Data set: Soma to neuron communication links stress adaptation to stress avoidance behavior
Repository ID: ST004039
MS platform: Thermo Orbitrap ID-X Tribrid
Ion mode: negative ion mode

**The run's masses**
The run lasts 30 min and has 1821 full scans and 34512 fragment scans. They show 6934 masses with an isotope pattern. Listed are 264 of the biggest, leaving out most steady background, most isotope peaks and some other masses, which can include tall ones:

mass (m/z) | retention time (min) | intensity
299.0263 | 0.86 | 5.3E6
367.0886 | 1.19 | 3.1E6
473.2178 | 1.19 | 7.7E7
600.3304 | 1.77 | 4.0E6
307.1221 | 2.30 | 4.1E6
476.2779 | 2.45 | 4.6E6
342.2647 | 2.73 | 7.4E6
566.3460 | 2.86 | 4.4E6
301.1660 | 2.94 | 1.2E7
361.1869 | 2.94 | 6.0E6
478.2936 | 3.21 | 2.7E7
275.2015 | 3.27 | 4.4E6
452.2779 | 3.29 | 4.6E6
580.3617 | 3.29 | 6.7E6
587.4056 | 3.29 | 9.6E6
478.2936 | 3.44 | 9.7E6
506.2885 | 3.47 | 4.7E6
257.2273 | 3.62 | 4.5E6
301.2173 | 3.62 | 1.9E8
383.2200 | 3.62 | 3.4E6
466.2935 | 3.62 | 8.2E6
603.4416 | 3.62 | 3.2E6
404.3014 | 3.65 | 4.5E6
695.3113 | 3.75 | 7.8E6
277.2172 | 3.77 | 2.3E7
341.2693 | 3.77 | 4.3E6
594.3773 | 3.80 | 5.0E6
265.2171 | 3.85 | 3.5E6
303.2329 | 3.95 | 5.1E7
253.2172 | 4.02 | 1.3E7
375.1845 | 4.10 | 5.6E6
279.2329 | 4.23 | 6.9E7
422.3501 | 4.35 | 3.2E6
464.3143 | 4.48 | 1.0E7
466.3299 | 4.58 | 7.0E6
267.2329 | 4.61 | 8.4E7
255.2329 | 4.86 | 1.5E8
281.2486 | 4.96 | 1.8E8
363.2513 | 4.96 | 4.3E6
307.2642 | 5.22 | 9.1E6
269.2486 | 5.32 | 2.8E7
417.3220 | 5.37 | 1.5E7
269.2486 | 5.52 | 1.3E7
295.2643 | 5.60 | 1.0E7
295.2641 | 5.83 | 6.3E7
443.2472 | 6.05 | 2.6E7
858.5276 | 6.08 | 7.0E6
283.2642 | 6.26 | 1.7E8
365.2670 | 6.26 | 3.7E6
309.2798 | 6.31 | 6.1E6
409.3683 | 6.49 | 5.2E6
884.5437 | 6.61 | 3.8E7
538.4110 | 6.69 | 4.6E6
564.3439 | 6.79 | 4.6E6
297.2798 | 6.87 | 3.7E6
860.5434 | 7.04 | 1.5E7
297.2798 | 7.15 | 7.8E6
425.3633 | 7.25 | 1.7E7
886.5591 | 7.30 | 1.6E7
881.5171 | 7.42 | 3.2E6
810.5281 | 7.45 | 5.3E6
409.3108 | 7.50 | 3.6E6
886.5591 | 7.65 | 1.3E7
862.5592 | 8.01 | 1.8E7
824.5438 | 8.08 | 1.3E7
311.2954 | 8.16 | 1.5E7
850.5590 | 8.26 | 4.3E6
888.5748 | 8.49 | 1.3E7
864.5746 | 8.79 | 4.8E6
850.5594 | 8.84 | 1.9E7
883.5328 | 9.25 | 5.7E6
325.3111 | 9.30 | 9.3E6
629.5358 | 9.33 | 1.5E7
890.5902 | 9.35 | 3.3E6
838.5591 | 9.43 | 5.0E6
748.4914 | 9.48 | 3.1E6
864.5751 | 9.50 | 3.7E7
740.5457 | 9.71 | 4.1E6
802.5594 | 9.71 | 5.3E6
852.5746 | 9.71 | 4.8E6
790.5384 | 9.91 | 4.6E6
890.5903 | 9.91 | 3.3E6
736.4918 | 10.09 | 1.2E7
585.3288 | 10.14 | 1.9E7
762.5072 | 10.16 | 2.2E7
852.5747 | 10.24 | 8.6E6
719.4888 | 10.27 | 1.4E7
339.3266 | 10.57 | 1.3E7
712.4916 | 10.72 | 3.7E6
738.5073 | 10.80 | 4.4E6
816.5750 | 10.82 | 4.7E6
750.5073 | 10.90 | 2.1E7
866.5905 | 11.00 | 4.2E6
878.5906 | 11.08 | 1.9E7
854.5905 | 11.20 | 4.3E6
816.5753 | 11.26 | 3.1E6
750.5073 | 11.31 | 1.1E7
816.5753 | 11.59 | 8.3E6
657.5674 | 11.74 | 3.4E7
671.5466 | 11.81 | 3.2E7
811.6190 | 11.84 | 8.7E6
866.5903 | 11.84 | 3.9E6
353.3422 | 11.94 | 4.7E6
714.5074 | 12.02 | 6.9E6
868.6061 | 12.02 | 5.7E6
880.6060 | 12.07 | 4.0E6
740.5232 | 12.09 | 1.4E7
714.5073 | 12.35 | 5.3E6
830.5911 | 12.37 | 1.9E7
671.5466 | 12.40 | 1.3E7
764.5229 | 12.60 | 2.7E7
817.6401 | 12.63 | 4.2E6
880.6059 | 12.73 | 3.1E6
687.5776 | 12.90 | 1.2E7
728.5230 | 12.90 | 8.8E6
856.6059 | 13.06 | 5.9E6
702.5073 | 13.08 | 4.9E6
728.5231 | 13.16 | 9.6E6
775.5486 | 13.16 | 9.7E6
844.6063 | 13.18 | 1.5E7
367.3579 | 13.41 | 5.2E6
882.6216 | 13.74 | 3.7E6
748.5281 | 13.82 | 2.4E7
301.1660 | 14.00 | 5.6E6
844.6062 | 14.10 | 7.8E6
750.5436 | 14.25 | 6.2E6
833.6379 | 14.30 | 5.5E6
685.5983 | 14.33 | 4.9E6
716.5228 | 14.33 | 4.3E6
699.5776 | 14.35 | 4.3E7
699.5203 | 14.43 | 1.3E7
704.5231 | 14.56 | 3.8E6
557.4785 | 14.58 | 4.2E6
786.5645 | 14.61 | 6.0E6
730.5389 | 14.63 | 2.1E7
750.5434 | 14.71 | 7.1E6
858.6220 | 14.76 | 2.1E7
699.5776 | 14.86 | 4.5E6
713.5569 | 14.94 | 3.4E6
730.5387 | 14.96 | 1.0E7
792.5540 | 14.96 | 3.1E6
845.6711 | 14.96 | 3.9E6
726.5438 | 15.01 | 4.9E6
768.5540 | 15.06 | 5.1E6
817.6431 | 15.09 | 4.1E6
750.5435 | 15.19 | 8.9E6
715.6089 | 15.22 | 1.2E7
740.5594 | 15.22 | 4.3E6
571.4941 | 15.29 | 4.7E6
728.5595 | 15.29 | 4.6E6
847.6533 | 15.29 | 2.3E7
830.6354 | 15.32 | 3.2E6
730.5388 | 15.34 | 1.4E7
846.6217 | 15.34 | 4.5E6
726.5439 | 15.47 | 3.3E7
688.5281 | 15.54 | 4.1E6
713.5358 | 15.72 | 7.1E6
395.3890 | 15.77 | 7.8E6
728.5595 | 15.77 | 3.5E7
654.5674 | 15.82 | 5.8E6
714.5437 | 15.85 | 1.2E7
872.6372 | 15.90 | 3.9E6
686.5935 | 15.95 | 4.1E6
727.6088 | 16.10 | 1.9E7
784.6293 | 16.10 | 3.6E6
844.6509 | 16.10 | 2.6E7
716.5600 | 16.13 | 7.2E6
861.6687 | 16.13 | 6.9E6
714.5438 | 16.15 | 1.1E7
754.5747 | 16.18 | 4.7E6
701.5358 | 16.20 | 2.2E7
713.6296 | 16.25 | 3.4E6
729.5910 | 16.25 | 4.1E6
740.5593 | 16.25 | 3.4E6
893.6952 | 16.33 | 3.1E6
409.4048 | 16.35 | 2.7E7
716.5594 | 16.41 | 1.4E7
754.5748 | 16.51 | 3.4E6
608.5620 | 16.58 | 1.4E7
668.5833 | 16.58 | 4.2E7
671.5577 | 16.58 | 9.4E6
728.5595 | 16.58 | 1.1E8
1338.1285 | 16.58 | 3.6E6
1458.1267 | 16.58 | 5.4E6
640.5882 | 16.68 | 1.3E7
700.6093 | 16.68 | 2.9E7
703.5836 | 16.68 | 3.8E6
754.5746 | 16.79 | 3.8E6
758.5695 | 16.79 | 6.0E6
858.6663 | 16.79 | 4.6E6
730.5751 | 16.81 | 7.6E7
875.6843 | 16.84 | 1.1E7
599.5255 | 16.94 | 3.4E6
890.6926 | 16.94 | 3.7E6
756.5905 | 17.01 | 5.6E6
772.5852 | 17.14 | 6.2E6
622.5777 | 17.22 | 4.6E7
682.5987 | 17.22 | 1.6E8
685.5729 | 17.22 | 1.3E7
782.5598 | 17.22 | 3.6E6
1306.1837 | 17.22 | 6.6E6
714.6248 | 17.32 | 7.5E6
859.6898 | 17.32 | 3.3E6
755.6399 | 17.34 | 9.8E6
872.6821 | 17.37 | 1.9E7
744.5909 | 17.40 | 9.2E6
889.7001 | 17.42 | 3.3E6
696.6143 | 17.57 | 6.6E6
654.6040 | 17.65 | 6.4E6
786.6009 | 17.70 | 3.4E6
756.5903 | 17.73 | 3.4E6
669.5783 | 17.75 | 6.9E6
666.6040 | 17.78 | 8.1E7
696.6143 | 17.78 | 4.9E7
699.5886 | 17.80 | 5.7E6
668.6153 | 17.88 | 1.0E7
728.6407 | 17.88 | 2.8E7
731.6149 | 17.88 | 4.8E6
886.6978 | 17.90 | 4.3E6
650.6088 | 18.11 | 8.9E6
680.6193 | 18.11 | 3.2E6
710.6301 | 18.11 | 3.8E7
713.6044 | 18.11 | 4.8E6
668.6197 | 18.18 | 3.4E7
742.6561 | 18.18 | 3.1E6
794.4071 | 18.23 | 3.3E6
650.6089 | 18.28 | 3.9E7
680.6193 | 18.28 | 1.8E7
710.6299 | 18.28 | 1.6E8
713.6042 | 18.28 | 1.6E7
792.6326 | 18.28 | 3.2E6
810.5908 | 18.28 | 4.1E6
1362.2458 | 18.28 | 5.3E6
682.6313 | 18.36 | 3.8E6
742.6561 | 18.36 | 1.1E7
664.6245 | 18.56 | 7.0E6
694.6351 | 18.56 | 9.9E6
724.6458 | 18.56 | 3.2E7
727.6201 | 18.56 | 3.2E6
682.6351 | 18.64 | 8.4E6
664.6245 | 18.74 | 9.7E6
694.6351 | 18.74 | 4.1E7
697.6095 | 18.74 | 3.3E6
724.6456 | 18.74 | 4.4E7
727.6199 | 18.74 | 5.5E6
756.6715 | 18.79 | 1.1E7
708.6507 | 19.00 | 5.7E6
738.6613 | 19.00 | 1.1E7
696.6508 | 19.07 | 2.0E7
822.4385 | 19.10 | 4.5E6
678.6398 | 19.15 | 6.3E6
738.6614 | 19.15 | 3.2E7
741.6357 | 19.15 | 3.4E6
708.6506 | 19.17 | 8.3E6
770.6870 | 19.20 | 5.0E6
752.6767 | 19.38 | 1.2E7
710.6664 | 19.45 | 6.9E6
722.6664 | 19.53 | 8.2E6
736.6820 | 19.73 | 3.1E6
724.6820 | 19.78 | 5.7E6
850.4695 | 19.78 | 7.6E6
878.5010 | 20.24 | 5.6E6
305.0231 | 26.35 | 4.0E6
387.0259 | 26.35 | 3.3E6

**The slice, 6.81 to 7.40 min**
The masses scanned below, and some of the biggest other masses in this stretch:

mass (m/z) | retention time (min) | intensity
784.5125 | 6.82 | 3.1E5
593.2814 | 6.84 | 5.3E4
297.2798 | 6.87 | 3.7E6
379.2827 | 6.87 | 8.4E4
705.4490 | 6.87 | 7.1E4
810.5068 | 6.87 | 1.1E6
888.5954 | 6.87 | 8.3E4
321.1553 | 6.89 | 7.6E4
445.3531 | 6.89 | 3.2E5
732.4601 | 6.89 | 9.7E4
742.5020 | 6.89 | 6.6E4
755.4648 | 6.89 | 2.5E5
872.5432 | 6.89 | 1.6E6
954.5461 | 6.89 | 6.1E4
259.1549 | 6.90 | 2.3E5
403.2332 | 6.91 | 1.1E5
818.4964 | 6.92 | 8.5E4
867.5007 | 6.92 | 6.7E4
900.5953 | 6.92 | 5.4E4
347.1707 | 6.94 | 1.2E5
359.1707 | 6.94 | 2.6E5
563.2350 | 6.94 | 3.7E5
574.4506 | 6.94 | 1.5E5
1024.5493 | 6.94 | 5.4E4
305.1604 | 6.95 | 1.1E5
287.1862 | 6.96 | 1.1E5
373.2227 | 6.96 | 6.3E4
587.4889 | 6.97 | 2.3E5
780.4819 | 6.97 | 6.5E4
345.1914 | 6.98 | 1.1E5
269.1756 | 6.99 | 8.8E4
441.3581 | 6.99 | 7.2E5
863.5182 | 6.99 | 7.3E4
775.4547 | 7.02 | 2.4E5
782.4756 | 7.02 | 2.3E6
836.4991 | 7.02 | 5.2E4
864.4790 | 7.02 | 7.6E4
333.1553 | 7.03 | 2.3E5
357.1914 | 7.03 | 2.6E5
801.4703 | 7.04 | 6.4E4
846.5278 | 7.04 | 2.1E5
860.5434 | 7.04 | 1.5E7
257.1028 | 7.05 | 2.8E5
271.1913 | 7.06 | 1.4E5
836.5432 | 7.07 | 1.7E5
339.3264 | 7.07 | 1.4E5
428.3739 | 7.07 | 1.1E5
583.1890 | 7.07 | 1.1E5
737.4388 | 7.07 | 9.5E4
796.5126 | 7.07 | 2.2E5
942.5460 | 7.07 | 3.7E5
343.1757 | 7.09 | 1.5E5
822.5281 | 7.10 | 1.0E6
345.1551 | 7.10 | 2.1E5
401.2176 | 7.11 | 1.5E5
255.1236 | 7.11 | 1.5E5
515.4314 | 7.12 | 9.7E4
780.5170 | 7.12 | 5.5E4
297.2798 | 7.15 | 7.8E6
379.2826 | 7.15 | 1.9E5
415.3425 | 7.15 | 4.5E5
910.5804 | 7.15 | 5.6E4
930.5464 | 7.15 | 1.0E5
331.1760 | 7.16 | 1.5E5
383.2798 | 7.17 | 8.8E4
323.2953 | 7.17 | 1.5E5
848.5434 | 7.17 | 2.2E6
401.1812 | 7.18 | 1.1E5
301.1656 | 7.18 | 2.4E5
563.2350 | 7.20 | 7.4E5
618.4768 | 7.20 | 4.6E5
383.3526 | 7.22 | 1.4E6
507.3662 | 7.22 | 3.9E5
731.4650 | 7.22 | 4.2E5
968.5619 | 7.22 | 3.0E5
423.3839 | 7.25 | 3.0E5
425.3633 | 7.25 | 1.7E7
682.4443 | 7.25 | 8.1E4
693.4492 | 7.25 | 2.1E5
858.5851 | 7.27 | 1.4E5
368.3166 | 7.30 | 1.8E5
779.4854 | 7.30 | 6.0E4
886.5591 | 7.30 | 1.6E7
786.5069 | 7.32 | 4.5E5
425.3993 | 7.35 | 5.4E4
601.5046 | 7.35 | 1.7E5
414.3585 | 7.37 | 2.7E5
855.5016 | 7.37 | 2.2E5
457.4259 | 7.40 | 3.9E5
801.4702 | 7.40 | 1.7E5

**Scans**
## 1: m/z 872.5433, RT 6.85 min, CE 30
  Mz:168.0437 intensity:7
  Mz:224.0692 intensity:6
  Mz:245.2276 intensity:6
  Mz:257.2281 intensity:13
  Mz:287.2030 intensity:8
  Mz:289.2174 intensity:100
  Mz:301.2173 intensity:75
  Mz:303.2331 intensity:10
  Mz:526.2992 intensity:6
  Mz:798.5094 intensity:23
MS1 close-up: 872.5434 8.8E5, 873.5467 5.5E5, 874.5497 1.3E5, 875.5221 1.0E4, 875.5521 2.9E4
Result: Fragments are those of a phosphatidylcholine. Mass fits PC 19:4_20:5, C47H76NO8P, as [M+CH3COO]-.

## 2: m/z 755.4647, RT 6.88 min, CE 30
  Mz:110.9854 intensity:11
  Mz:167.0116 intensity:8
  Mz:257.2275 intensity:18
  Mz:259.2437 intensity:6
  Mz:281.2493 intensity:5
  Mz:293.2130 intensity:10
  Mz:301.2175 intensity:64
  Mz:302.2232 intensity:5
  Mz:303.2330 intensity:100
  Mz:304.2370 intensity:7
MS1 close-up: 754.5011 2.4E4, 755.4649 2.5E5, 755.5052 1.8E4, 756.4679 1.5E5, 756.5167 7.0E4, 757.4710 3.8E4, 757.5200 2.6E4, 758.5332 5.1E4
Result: Fragment formulas: 303.2330 C20H31O2-, 301.2175 C20H29O2-, 257.2275 C19H29-, 110.9854 CH4O4P-. C44H68O8P-; most likely C44H69O8P as [M-H]-. No structure assigned.
Possible structures for C44H69O8P [M-H]- (probability):
CCC=CCC=CCC=CCC=CCC=CCCCC(=O)OC(COC(=O)CCCC=CCC=CCC=CCC=CCCCCC)COP(=O)(O)OC (in silico) 15%
something else 85%

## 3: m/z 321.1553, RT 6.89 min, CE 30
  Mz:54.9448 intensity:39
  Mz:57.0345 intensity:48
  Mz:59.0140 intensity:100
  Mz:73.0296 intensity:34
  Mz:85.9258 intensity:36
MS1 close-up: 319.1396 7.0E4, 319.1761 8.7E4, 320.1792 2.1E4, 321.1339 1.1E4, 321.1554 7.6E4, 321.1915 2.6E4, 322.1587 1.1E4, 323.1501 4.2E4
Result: Ion formula C14H25O8-; adduct and structure open.

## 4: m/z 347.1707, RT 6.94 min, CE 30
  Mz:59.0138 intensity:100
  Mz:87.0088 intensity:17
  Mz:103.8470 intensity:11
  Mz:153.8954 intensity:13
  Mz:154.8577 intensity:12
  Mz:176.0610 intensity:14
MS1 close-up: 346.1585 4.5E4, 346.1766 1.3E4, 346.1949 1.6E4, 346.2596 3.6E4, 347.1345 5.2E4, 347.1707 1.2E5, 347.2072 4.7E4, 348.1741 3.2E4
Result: Assigned product ions: 87.0088 C3H3O3-, 59.0138 C2H3O2-. Best ion formula, uncertain: C16H27O8-. The spectrum may be mixed.

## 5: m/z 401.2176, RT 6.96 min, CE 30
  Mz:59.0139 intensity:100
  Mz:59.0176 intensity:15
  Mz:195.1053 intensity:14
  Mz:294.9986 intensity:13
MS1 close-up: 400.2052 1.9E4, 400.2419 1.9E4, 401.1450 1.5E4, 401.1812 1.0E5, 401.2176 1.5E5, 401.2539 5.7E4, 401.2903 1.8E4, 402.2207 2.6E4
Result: Ion formula C20H33O8-; adduct and structure open.

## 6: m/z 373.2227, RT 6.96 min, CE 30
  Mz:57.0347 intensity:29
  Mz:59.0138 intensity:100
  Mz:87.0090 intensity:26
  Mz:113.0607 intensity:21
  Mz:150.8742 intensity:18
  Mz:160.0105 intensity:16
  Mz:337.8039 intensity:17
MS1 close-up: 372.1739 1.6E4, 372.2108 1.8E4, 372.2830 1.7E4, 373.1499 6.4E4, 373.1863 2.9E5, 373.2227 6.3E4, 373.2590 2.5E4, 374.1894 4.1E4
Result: Ion formula C19H33O7-; adduct and structure open.

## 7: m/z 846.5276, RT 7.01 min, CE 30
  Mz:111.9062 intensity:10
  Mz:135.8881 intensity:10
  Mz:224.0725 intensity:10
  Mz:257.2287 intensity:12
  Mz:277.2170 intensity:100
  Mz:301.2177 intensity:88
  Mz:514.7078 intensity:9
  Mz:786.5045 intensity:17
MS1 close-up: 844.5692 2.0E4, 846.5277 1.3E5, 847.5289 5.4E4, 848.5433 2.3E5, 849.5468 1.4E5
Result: Assigned product ions: 301.2177 C20H29O2-, 277.2170 C18H29O2-, 224.0725 C14H10NO2-. Fragments are those of a phosphatidylcholine. Mass fits PC 18:3_20:5, C46H76NO8P, as [M+HCOO]-. Chain lengths come from the fragments; sn-positions and double-bond positions are open.

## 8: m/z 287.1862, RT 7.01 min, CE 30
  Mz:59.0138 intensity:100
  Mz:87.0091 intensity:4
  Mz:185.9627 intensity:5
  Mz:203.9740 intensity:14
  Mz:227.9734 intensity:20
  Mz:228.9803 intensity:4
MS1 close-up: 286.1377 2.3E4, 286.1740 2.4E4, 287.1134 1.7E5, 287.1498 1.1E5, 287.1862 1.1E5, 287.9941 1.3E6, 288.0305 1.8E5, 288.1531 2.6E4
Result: Ion formula C15H27O5-; adduct and structure open. Another ion of the same compound would help confirm this.

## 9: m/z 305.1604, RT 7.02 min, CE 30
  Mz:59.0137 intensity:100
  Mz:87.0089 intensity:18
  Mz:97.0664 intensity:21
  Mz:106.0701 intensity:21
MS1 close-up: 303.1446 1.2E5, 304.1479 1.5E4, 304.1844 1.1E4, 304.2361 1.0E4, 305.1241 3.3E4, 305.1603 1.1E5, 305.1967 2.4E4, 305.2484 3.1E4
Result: Ion formula C14H25O7-; adduct and structure open.

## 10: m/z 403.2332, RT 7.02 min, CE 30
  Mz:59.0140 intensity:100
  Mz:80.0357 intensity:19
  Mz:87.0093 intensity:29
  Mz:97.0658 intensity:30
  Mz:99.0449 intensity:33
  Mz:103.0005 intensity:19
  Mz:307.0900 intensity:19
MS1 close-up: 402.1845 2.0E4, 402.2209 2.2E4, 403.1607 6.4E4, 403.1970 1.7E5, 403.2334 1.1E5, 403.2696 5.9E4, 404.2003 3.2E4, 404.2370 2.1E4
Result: Ion formula C20H35O8-; adduct and structure open.

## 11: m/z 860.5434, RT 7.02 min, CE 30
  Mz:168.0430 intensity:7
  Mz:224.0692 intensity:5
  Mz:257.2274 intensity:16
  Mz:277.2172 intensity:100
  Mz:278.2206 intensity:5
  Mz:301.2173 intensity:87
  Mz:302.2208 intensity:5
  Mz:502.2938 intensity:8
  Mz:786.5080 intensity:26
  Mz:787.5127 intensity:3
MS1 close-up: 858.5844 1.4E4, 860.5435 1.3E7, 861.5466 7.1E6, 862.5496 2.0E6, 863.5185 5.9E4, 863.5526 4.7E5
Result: Level 3: PC 18:3_20:5 | C46H76NO8P | [M+CH3COO]-.

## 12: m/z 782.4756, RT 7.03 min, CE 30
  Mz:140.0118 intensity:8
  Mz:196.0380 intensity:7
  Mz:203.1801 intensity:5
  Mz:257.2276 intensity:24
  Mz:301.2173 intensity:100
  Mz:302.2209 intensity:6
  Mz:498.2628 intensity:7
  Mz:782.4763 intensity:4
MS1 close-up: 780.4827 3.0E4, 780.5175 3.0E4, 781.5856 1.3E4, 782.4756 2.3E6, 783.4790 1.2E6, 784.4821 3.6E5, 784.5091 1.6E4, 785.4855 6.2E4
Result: Assigned product ions: 498.2628 C25H41NO7P-, 301.2173 C20H29O2-, 257.2276 C19H29-, 203.1801 C15H23-, 196.0380 C5H11NO5P-, 140.0118 C2H7NO4P-. phosphatidylethanolamine; PE 20:5_20:5; C45H70NO8P; [M-H]-. Double-bond positions are not determined.

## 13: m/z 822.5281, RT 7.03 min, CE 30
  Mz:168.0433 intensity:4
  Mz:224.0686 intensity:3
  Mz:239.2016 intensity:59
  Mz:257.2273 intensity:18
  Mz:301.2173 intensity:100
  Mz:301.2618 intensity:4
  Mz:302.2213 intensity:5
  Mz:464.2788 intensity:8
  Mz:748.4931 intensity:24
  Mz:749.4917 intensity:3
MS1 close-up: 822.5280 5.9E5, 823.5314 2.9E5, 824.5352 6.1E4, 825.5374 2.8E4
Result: Fragments are those of a phosphatidylcholine. Mass fits PC 15:1_20:5, C43H74NO8P, as [M+CH3COO]-. Double-bond positions are not determined.

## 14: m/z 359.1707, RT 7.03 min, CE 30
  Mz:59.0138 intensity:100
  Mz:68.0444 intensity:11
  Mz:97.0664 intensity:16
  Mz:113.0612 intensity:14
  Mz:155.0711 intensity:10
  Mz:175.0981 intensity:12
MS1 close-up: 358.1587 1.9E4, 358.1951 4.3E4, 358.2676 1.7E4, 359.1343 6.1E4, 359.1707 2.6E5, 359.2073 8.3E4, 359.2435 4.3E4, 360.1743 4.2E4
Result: Ion formula C17H27O8-; adduct and structure open.

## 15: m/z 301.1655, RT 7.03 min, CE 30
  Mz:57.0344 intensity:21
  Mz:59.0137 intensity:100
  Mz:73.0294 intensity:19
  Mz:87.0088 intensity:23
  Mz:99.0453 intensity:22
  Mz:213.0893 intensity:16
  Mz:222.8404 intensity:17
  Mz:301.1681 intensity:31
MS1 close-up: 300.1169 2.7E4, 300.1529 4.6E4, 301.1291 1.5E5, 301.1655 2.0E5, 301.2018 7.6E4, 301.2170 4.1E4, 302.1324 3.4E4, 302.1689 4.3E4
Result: Fragment formulas: 99.0453 C5H7O2-, 87.0088 C3H3O3-, 73.0294 C3H5O2-, 59.0137 C2H3O2-, 57.0344 C3H5O-. Ion formula C15H25O6-; adduct and structure open.

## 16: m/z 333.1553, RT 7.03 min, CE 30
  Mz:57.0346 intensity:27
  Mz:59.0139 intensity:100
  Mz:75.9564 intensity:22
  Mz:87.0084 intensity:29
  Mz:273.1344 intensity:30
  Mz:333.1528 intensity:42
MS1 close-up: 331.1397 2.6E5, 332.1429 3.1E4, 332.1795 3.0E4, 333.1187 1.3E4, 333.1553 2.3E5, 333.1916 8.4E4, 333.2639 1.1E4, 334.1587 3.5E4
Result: Ion formula C15H25O8-; adduct and structure open.

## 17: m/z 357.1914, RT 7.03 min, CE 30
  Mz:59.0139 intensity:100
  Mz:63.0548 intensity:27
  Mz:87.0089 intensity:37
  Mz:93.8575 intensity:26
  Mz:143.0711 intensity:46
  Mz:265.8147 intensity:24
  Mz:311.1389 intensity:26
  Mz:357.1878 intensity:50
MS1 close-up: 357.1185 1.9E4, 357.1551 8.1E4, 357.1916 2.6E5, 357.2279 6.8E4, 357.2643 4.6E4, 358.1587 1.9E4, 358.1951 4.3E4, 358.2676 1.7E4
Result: Ion formula C18H29O7-; adduct and structure open.

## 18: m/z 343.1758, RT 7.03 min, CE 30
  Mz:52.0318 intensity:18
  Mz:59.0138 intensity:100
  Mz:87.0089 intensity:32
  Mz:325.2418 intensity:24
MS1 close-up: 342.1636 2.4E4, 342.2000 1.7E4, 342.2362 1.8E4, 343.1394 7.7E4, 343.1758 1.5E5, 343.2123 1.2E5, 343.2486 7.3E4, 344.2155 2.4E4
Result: Ion formula C17H27O7-; adduct and structure open.

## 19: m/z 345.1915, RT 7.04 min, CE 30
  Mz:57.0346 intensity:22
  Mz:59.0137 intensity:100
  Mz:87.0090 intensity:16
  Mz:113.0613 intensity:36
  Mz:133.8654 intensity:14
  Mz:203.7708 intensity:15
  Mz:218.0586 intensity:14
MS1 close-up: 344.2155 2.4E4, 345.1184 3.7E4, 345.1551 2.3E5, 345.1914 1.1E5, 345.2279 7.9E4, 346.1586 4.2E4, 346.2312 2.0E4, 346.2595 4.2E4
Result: Assigned product ions: 113.0613 C6H9O2-, 59.0137 C2H3O2-. Ion formula C17H29O7-; adduct and structure open.

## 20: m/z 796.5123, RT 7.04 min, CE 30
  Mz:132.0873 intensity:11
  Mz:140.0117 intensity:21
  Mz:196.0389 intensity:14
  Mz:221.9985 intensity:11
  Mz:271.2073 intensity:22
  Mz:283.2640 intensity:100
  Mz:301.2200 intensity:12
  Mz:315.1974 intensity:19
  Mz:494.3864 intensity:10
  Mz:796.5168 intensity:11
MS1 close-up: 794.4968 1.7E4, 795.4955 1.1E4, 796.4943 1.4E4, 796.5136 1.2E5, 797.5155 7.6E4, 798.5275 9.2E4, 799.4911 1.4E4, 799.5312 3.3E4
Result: Fragment formulas: 283.2640 C18H35O2-, 271.2073 C19H27O-, 140.0117 C2H7NO4P-. Ion formula C43H75NO10P-; adduct and structure open.

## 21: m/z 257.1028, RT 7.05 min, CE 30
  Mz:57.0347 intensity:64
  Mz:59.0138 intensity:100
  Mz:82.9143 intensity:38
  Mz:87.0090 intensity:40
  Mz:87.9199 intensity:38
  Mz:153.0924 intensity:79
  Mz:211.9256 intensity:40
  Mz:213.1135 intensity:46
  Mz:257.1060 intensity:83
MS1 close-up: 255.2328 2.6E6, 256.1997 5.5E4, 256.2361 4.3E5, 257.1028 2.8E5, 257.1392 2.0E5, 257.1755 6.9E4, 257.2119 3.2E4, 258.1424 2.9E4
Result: Ion formula C12H17O6-; adduct and structure open.

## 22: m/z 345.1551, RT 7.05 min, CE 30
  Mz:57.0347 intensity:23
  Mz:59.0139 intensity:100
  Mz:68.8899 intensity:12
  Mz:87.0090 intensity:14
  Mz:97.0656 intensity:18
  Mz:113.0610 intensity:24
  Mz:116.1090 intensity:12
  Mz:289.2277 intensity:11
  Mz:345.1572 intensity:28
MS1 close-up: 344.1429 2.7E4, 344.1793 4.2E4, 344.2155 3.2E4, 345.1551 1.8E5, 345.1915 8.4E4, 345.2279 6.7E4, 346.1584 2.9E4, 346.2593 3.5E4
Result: Peaks explained: 113.0610 C6H9O2-, 97.0656 C6H9O-, 59.0139 C2H3O2-, 57.0347 C3H5O-. Ion formula C16H25O8-; adduct and structure open.

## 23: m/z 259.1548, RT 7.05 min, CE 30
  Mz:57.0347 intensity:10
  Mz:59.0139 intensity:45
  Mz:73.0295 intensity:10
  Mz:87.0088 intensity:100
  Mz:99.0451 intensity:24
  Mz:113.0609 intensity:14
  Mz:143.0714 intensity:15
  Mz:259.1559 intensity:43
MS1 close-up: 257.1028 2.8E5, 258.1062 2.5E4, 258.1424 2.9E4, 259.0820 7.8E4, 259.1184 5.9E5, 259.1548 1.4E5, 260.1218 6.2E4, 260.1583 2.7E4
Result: Fragments: 99.0451 C5H7O2-, 87.0088 C3H3O3-, 59.0139 C2H3O2-. Ion formula C13H23O5-; adduct and structure open.

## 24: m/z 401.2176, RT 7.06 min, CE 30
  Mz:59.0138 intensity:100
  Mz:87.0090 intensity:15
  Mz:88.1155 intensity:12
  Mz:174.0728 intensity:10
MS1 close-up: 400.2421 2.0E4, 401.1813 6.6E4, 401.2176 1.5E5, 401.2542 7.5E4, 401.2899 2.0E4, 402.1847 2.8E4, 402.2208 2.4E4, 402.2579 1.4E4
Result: Assigned product ions: 87.0090 C3H3O3-, 59.0138 C2H3O2-. Ion formula C20H33O8-; adduct and structure open.

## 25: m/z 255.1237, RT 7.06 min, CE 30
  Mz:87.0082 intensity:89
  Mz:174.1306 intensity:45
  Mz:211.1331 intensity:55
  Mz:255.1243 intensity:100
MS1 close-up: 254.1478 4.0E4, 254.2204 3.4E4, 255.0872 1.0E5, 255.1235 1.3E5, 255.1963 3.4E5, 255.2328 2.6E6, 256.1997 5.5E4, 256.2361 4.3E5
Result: Fragment formulas: 211.1331 C12H19O3-, 87.0082 C3H3O3-. Ion formula C13H19O5-; adduct and structure open.

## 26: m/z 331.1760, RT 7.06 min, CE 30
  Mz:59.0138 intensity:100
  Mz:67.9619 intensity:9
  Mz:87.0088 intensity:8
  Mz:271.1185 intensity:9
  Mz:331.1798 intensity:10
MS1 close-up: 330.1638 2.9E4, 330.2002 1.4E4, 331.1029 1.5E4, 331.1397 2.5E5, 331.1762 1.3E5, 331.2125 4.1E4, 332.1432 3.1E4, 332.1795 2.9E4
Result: Ion formula C16H27O7-; adduct and structure open.

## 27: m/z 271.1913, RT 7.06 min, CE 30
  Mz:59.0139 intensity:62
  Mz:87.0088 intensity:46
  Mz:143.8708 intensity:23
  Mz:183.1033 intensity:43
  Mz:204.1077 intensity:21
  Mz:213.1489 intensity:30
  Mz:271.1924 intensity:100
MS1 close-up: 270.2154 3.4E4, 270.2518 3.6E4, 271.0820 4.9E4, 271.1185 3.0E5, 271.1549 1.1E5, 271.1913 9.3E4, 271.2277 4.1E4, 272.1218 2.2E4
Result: Ion formula C15H27O4-; adduct and structure open.

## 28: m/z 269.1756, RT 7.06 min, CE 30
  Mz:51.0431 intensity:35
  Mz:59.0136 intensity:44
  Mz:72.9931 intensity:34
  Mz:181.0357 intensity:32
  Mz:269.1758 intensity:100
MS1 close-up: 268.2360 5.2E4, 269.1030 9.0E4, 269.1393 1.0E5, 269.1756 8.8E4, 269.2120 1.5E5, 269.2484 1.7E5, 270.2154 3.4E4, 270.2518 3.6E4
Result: Fragments: 72.9931 C2HO3-, 59.0136 C2H3O2-. Ion formula C15H25O4-; adduct and structure open.

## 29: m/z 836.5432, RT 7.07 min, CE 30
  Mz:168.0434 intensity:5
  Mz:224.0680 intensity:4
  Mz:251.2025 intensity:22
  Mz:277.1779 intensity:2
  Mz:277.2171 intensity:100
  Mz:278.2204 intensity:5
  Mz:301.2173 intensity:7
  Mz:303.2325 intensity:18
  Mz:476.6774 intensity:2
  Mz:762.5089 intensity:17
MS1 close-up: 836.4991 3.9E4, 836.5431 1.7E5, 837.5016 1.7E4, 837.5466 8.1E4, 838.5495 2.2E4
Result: Level 3: PC 18:3_18:3 | C44H76NO8P | [M+CH3COO]-. Chain lengths come from the fragments; sn-positions and double-bond positions are open.

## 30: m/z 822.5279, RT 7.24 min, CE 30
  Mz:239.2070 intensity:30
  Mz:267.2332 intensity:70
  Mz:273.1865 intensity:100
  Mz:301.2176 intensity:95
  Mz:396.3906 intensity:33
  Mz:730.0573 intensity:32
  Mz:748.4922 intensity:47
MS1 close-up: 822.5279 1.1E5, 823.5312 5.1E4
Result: Lipid: PC 17:1_18:5 (C43H74NO8P, [M+CH3COO]-).

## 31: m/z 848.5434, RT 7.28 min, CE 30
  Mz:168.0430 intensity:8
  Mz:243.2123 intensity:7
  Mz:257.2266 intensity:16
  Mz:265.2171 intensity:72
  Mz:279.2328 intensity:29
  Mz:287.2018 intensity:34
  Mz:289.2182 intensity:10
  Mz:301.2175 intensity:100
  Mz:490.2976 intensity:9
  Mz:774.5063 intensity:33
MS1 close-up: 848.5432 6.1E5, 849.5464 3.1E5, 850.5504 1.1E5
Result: Fragments: 774.5063 C44H73NO8P-, 301.2175 C20H29O2-, 287.2018 C19H27O2-, 279.2328 C18H31O2-, 265.2171 C17H29O2-, 257.2266 C19H29-. Lipid: PC 37:7 (C45H76NO8P, [M+CH3COO]-).

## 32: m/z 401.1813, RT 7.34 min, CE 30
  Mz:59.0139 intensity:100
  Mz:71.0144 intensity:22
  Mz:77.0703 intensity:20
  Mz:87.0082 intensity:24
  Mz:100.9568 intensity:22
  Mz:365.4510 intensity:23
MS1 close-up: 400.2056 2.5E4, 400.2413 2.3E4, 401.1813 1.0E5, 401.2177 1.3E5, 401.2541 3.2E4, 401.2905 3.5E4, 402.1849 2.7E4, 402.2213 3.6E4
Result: Best ion formula, uncertain: C19H29O9-. The spectrum may be mixed.

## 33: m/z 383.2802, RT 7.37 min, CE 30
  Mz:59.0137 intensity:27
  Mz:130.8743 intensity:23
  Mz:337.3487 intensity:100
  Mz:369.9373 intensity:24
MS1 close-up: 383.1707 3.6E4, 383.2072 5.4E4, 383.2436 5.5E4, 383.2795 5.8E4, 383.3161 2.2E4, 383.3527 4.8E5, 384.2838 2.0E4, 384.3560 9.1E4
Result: Best ion formula, uncertain: C22H39O5-. This scan alone may not settle the call. The spectrum may be mixed.

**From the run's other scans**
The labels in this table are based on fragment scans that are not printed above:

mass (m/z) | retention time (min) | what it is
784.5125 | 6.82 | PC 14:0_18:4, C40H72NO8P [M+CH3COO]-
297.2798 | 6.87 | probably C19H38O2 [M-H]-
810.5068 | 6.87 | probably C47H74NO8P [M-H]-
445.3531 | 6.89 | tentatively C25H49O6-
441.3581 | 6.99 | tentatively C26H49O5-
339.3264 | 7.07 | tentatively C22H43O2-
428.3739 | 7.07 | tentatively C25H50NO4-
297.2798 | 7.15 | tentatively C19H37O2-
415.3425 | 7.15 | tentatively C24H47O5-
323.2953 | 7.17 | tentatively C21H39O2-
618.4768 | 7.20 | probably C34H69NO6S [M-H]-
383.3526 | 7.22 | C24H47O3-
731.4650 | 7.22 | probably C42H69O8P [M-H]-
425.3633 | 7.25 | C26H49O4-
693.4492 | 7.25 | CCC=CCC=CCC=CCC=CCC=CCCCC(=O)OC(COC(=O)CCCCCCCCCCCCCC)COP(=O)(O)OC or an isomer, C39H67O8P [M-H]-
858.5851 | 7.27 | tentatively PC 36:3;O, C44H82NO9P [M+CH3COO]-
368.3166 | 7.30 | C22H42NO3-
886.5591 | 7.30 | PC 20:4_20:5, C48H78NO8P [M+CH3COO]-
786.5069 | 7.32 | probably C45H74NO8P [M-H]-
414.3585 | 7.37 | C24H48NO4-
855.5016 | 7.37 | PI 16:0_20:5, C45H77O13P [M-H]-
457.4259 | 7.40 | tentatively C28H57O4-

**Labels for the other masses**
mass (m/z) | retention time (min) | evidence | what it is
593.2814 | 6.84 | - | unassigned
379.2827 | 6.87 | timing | probably [M-H+CH3COONa]- of the molecule that gives 297.2798 (C19H38O2)
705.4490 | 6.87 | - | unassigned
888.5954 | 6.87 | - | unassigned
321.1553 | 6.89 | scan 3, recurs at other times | C14H25O8- (perhaps background, or a peak's tail)
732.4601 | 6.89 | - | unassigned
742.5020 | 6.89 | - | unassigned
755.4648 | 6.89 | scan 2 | probably C44H69O8P [M-H]-
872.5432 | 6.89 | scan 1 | PC 19:4_20:5, C47H76NO8P [M+CH3COO]-
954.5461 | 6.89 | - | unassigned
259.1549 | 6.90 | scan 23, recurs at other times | C13H23O5- (perhaps background, or a peak's tail)
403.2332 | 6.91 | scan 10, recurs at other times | C20H35O8- (perhaps background, or a peak's tail)
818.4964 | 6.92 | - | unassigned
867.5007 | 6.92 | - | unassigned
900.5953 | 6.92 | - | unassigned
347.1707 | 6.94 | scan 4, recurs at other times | tentatively C16H27O8- (the spectrum may be mixed) (perhaps background, or a peak's tail)
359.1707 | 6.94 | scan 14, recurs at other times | C17H27O8- (perhaps background, or a peak's tail)
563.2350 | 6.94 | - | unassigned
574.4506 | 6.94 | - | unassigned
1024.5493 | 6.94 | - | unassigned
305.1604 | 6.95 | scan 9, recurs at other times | C14H25O7- (perhaps background, or a peak's tail)
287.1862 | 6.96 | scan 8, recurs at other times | probably C15H27O5- (perhaps background, or a peak's tail)
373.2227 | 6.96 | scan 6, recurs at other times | C19H33O7- (perhaps background, or a peak's tail)
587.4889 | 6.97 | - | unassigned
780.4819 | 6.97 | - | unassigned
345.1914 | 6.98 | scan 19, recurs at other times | C17H29O7- (perhaps background, or a peak's tail)
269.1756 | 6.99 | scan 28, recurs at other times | C15H25O4- (perhaps background, or a peak's tail)
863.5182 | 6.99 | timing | probably [M+NO3]- of the molecule that gives 860.5434 (PC 18:3_20:5)
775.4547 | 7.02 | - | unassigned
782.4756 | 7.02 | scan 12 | PE 20:5_20:5, C45H70NO8P [M-H]-
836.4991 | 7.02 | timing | probably [M+Cl]- of the molecule that gives 860.5434 (PC 18:3_20:5)
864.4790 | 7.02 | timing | probably [M-H+CH3COONa]- of the molecule that gives 782.4756 (PE 20:5_20:5)
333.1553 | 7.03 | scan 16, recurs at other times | C15H25O8- (perhaps background, or a peak's tail)
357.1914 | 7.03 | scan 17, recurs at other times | C18H29O7- (perhaps background, or a peak's tail)
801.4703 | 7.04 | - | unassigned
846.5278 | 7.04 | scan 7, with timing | probably [M+HCOO]- of the molecule that gives 860.5434 (PC 18:3_20:5)
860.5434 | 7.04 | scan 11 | PC 18:3_20:5, C46H76NO8P [M+CH3COO]-
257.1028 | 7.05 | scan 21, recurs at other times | C12H17O6- (perhaps background, or a peak's tail)
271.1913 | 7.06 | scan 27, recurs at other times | C15H27O4- (perhaps background, or a peak's tail)
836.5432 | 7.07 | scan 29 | PC 18:3_18:3, C44H76NO8P [M+CH3COO]-
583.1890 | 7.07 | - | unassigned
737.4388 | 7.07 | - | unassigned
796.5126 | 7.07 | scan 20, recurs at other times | C43H75NO10P- (perhaps background, or a peak's tail)
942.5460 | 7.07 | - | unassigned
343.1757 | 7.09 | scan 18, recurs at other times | C17H27O7- (perhaps background, or a peak's tail)
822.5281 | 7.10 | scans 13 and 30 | PC 15:1_20:5, C43H74NO8P [M+CH3COO]-
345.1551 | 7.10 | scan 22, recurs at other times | C16H25O8- (perhaps background, or a peak's tail)
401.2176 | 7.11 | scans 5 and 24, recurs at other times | C20H33O8- (perhaps background, or a peak's tail)
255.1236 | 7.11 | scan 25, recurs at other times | C13H19O5- (perhaps background, or a peak's tail)
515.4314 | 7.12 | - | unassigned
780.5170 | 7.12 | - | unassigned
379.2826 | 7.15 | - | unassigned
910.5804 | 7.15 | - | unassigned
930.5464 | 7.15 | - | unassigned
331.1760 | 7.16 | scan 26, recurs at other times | C16H27O7- (perhaps background, or a peak's tail)
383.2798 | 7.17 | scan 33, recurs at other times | tentatively C22H39O5- (the spectrum may be mixed) (perhaps background, or a peak's tail)
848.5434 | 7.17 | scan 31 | PC 37:7, C45H76NO8P [M+CH3COO]-
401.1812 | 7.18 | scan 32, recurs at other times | tentatively C19H29O9- (the spectrum may be mixed) (perhaps background, or a peak's tail)
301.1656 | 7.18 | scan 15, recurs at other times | C15H25O6- (perhaps background, or a peak's tail)
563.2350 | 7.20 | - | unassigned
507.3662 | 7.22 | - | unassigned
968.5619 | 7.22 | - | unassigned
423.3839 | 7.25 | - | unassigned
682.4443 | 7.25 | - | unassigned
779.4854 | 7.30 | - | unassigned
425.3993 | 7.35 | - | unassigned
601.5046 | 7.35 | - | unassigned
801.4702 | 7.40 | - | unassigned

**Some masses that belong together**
- At 6.87 min, 2 masses probably come from one molecule, C19H38O2: 297.2798 [M-H]- and 379.2827 [M-H+CH3COONa]-.
- At 7.02 min, 2 masses probably come from one molecule, PE 20:5_20:5 (C45H70NO8P): 782.4756 [M-H]- and 864.4790 [M-H+CH3COONa]-.
- At 7.04 min, 4 masses probably come from one molecule, PC 18:3_20:5 (C46H76NO8P): 860.5434 [M+CH3COO]-, 846.5278 [M+HCOO]-, 836.4991 [M+Cl]- and 863.5182 [M+NO3]-.